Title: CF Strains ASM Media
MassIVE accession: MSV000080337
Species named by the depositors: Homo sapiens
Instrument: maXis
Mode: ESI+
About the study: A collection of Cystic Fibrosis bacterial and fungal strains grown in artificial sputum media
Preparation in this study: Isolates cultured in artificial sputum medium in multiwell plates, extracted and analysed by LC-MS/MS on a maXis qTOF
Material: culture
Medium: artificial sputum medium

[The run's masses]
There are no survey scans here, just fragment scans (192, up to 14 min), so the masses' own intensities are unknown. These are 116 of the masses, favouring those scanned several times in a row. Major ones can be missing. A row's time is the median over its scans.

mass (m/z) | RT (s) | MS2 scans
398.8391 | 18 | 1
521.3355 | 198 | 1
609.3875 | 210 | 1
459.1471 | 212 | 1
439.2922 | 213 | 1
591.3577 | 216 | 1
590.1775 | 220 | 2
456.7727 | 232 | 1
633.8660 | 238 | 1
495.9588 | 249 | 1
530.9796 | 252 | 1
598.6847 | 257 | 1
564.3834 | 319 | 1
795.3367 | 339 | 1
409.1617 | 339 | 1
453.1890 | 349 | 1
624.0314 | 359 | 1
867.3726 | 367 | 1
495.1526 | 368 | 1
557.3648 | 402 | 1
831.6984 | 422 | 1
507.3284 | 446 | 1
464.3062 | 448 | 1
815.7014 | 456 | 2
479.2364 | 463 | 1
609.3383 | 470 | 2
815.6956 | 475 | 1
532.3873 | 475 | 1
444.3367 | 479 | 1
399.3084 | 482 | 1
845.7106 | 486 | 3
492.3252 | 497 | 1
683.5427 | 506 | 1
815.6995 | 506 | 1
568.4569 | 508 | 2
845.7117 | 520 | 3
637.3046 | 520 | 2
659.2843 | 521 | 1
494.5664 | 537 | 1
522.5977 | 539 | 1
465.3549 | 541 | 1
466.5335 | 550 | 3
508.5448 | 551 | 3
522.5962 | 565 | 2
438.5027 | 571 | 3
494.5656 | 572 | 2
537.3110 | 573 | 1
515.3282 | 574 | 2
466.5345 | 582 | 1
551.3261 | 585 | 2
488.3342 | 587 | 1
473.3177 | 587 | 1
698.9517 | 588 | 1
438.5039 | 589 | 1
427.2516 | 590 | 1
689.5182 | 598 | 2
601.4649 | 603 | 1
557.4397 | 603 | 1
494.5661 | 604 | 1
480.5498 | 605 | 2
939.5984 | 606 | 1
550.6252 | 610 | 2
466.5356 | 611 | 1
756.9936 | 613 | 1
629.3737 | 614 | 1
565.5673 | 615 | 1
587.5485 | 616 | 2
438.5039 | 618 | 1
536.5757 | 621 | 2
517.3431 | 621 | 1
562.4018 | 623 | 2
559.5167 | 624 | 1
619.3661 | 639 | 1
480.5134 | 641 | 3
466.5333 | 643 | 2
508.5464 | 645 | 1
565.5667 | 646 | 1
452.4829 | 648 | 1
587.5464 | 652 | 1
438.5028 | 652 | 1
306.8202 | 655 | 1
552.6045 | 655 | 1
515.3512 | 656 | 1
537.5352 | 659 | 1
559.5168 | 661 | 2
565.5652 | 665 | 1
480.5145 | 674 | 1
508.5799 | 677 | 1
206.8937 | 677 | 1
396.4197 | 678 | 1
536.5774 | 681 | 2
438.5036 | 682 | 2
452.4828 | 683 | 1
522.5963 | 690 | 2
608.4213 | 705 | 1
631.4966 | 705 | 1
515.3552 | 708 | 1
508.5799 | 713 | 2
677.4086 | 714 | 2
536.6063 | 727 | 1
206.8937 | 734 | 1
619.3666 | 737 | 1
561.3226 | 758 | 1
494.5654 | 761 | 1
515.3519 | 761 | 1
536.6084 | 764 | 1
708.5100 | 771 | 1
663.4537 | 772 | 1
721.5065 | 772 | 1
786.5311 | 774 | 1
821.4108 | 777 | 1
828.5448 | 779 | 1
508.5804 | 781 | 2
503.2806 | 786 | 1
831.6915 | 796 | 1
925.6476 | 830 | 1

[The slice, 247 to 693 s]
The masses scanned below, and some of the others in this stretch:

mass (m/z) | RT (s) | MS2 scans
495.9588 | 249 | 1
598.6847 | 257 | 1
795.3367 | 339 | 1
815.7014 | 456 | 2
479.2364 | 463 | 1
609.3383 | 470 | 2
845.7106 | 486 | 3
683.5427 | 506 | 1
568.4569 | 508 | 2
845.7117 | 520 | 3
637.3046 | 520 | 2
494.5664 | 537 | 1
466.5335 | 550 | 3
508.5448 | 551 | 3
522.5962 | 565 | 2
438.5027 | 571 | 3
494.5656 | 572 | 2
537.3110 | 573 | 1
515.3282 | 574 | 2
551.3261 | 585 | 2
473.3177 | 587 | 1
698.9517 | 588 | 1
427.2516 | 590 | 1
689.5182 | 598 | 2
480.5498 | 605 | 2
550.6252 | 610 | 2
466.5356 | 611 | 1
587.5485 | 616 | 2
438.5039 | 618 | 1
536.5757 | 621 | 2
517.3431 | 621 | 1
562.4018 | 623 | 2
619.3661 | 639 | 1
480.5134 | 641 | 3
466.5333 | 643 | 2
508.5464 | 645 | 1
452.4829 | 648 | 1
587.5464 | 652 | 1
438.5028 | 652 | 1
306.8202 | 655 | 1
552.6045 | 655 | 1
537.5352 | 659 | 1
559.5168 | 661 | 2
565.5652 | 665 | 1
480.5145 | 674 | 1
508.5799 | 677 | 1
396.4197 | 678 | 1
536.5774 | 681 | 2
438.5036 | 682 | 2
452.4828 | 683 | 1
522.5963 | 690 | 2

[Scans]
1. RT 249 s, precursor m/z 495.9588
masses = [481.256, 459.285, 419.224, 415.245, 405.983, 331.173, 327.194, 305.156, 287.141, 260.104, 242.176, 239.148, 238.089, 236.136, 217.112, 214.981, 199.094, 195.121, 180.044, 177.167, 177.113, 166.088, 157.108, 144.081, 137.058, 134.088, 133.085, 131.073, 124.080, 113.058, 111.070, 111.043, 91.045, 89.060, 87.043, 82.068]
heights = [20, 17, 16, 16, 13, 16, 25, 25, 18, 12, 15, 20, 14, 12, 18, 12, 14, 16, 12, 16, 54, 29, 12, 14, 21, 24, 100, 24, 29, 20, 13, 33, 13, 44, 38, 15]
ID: Low-mass fragments fit 144.081 C10H10N+, 89.060 C4H9O2+, 87.043 C4H7O2+. Possible markers: 89.060 (polyethylene glycol unit).

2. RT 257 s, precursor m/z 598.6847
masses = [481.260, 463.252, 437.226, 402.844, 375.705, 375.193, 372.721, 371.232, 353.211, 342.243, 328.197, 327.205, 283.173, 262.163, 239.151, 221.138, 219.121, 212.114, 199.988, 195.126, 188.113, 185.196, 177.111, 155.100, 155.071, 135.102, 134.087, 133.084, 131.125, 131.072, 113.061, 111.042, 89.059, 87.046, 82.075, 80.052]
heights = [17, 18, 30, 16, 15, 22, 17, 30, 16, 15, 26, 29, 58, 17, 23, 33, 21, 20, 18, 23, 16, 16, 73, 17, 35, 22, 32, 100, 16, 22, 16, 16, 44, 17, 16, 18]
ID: Low-mass fragments fit 135.102 C6H15O3+, 113.061 C6H9O2+, 89.059 C4H9O2+. Possible markers: 89.059 (polyethylene glycol unit).

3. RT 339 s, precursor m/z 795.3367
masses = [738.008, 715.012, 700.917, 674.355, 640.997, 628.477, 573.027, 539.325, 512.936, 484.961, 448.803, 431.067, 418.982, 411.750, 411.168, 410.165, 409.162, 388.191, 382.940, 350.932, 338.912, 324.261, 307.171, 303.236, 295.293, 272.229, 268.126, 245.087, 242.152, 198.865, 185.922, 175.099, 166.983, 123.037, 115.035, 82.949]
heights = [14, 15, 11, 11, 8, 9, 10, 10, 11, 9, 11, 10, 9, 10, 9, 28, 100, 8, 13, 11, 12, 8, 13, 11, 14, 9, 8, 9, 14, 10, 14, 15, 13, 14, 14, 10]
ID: Tentative composition C44H52NaO12+. Another ion of the same compound would help confirm this. Some main peaks are unassigned, so the spectrum may be mixed.

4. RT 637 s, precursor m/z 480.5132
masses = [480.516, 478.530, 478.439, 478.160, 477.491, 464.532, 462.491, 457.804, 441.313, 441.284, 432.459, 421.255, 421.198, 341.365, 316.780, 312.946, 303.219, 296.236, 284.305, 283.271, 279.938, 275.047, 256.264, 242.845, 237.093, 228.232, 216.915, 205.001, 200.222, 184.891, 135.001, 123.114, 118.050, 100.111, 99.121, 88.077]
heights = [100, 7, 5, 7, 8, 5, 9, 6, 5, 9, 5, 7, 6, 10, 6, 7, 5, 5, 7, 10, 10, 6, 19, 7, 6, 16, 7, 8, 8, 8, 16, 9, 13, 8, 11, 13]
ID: Tentative composition C32H66NO+.

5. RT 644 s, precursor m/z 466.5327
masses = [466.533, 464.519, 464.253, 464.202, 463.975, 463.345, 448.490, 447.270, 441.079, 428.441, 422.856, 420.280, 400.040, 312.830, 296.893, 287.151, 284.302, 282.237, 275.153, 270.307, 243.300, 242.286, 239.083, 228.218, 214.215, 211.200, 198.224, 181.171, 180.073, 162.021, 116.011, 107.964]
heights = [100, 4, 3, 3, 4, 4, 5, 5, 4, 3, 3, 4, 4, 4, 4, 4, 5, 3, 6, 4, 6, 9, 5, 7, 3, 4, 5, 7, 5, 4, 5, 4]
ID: Tentative composition C32H68N+. This scan alone may not settle the call.

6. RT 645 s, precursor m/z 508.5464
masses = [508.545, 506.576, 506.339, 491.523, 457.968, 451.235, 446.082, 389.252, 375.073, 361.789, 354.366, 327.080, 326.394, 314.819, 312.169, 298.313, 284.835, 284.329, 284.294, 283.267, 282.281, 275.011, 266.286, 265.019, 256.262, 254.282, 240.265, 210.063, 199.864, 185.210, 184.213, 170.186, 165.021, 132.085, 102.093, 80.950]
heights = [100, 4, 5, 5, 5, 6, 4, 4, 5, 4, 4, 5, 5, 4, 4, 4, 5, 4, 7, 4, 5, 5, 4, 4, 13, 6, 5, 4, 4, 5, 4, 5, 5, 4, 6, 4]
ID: Tentative composition C34H70NO+.

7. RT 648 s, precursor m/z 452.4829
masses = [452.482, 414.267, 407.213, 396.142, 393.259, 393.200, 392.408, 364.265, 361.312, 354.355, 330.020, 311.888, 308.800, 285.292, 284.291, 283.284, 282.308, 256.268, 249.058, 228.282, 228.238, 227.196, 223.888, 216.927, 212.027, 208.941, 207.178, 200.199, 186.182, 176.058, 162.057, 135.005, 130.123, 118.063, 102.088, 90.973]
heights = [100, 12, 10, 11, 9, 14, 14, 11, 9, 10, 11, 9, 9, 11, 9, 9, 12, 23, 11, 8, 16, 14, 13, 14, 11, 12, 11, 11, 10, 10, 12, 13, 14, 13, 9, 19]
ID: Tentative composition C30H62NO+. This scan alone may not settle the call. Some main peaks are unassigned, so the spectrum may be mixed.

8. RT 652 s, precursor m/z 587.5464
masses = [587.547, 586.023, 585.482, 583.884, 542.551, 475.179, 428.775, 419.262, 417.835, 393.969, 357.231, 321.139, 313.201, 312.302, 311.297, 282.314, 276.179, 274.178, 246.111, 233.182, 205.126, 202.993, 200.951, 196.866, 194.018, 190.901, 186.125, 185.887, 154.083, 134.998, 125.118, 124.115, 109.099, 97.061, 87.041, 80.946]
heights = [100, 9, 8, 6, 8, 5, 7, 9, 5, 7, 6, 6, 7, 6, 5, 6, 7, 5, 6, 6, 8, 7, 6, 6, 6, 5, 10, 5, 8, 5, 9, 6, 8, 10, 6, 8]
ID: Tentative composition C36H72N2NaO2+. Another ion of the same compound would help confirm this.

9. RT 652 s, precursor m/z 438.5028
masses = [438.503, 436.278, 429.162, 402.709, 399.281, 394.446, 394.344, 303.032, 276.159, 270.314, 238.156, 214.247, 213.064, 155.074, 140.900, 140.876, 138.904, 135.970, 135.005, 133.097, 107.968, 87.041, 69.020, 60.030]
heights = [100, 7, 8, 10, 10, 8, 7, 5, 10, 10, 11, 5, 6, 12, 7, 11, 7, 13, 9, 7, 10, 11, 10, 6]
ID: Tentative composition C30H64N+. This scan alone may not settle the call.

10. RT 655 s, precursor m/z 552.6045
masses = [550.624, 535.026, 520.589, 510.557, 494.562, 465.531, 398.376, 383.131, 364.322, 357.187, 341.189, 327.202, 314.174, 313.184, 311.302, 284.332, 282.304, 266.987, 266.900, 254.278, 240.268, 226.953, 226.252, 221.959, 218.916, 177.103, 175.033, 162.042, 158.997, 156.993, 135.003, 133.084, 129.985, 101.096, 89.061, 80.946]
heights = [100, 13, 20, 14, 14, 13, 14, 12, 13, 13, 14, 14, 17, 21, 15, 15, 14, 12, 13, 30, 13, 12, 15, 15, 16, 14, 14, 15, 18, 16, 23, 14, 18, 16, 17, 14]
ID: Mass differences fit C3H6 to 510.557. Low-mass fragments fit 89.061 C4H9O2+. Possible markers: 89.061 (polyethylene glycol unit).

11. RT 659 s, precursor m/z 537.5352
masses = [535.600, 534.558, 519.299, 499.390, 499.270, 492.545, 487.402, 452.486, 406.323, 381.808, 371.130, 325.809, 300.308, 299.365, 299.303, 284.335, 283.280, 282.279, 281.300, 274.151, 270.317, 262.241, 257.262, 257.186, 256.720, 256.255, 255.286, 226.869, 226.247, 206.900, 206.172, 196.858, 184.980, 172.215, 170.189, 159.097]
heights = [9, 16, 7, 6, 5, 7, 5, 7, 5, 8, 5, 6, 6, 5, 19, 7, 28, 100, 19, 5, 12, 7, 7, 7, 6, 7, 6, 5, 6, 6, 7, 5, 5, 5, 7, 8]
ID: Tentative composition C34H69N2O2+. Estimated probability 0.71.
Candidates for C34H68N2O2 [M+H]+, with the chance of each:
N-[2-(hexadecanoylamino)ethyl]hexadecanamide, CCCCCCCCCCCCCCCC(=O)NCCNC(=O)CCCCCCCCCCCCCCC (0.29)
2-hexyl-N-[2-(2-hexyldecanoylamino)ethyl]decanamide, CCCCCCCCC(CCCCCC)C(=O)NCCNC(=O)C(CCCCCC)CCCCCCCC (0.03)
none of these (0.68)
Peak formulas, by exact mass:
m/z 452.486 C30H62NO+ loss of C4H7NO
m/z 299.303 C18H39N2O+
m/z 282.279 C18H36NO+
m/z 270.317 C18H40N+

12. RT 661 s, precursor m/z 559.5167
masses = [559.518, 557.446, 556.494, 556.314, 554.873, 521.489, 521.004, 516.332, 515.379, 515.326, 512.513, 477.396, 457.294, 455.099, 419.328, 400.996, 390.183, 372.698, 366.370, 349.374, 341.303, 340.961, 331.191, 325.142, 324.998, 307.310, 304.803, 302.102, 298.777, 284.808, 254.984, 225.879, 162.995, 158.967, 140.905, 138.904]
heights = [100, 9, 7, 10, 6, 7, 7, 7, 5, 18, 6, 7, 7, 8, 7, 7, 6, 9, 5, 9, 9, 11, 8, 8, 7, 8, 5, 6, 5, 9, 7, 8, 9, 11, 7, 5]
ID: Tentative composition C34H68N2NaO2+. Another ion of the same compound would help confirm this.

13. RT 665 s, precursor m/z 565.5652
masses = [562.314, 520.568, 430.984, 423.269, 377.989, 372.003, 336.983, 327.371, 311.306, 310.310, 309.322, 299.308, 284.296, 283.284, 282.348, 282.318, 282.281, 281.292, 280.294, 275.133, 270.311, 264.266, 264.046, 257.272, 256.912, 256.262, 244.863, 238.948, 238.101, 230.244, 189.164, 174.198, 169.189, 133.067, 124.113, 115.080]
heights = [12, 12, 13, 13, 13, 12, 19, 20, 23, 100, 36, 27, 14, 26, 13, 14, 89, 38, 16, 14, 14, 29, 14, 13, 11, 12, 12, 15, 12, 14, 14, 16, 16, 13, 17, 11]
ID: Tentative composition C36H73N2O2+. This scan alone may not settle the call.

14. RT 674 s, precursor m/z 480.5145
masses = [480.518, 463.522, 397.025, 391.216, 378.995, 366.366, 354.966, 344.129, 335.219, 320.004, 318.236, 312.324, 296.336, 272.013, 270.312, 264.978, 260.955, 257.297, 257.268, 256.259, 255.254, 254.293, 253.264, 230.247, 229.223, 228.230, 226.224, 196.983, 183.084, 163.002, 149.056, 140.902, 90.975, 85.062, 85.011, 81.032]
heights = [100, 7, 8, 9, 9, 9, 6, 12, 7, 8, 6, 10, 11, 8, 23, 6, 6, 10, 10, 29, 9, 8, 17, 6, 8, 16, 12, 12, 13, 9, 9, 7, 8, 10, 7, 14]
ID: Tentative composition C32H66NO+. This scan alone may not settle the call.

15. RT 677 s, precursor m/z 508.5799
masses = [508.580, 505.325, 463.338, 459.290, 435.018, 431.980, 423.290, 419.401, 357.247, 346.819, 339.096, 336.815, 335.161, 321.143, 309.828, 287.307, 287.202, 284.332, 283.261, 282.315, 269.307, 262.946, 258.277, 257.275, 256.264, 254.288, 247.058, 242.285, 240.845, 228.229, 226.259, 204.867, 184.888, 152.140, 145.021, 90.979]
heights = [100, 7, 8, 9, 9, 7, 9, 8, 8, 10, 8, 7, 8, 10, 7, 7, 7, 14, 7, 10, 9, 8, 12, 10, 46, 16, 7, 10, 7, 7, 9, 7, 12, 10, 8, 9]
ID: Tentative composition C35H74N+. This scan alone may not settle the call.

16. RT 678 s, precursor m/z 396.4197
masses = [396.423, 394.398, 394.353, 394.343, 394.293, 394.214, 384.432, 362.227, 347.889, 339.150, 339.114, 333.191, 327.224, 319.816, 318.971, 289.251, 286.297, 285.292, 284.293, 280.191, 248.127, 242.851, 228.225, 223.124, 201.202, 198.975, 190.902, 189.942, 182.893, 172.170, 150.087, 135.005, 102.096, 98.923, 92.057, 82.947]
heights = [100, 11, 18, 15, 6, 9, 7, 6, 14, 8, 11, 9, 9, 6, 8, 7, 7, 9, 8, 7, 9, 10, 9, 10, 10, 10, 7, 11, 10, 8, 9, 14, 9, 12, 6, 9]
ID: Tentative composition C26H54NO+. This scan alone may not settle the call.

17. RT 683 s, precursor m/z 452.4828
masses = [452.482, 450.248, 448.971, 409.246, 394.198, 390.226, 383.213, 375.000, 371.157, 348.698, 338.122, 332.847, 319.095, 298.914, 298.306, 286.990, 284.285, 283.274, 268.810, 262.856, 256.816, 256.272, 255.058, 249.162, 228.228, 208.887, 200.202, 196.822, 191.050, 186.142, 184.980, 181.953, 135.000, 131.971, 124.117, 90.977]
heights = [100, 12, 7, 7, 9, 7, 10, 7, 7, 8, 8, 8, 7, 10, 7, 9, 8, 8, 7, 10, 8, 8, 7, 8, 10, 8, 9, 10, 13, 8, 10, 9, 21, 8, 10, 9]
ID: Tentative composition C30H62NO+. This scan alone may not settle the call.

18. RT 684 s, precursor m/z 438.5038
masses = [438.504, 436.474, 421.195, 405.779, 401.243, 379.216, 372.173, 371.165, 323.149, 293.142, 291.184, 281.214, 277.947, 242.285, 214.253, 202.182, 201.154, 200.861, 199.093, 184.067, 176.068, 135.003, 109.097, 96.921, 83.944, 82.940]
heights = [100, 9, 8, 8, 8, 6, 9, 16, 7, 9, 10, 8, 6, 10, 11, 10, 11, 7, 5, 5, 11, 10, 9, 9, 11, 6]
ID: Tentative composition C30H64N+.

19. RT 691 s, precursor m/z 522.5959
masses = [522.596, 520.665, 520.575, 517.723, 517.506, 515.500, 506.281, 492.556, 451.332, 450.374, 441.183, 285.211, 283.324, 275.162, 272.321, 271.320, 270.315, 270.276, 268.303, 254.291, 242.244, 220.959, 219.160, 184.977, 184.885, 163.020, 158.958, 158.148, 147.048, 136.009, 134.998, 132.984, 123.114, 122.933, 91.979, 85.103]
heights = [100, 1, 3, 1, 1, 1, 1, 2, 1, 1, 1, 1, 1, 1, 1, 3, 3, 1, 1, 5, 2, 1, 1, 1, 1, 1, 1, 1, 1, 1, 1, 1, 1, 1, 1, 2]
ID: Tentative composition C36H76N+.

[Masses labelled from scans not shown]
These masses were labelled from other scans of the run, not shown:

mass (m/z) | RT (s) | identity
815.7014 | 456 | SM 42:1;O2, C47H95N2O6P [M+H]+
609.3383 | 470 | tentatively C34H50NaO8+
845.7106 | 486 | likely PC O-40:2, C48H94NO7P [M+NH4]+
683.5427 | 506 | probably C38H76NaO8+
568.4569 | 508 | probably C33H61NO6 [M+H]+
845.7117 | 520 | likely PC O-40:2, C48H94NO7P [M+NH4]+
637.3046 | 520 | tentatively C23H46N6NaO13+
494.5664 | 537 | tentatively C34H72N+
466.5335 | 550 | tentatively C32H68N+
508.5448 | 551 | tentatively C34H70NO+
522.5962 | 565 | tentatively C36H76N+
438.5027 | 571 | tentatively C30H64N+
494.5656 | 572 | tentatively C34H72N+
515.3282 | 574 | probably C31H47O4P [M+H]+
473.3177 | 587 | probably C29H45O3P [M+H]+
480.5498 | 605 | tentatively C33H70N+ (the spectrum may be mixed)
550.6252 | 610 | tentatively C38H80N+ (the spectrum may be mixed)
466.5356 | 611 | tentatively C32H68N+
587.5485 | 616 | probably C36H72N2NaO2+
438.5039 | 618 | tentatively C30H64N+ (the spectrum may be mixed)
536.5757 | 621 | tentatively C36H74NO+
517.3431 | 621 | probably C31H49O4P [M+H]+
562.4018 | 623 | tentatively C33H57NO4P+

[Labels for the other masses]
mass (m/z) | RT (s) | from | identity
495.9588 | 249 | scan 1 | unknown
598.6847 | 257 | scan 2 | unknown
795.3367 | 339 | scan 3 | tentatively C44H52NaO12+ (the spectrum may be mixed)
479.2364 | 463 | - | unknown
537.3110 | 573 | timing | probably [M+Na]+ of the molecule that gives 515.3282 (C31H47O4P)
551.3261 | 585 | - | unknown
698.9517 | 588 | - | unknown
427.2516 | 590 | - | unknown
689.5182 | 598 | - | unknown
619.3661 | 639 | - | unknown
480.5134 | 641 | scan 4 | tentatively C32H66NO+
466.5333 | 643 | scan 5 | tentatively C32H68N+
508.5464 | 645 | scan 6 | tentatively C34H70NO+
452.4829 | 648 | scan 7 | tentatively C30H62NO+ (the spectrum may be mixed)
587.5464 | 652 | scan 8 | tentatively C36H72N2NaO2+
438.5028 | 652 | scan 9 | tentatively C30H64N+
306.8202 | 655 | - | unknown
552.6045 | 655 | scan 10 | unknown
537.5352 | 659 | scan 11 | tentatively C34H69N2O2+
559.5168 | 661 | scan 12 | tentatively C34H68N2NaO2+
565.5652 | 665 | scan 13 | tentatively C36H73N2O2+
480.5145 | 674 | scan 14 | tentatively C32H66NO+
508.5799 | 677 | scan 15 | tentatively C35H74N+
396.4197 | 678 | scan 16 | tentatively C26H54NO+
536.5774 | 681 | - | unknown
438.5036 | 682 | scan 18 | tentatively C30H64N+
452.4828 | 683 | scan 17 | tentatively C30H62NO+
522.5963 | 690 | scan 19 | tentatively C36H76N+

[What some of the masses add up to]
- At 574 s, 2 masses probably come from one molecule, C31H47O4P: 515.3282 [M+H]+ and 537.3110 [M+Na]+.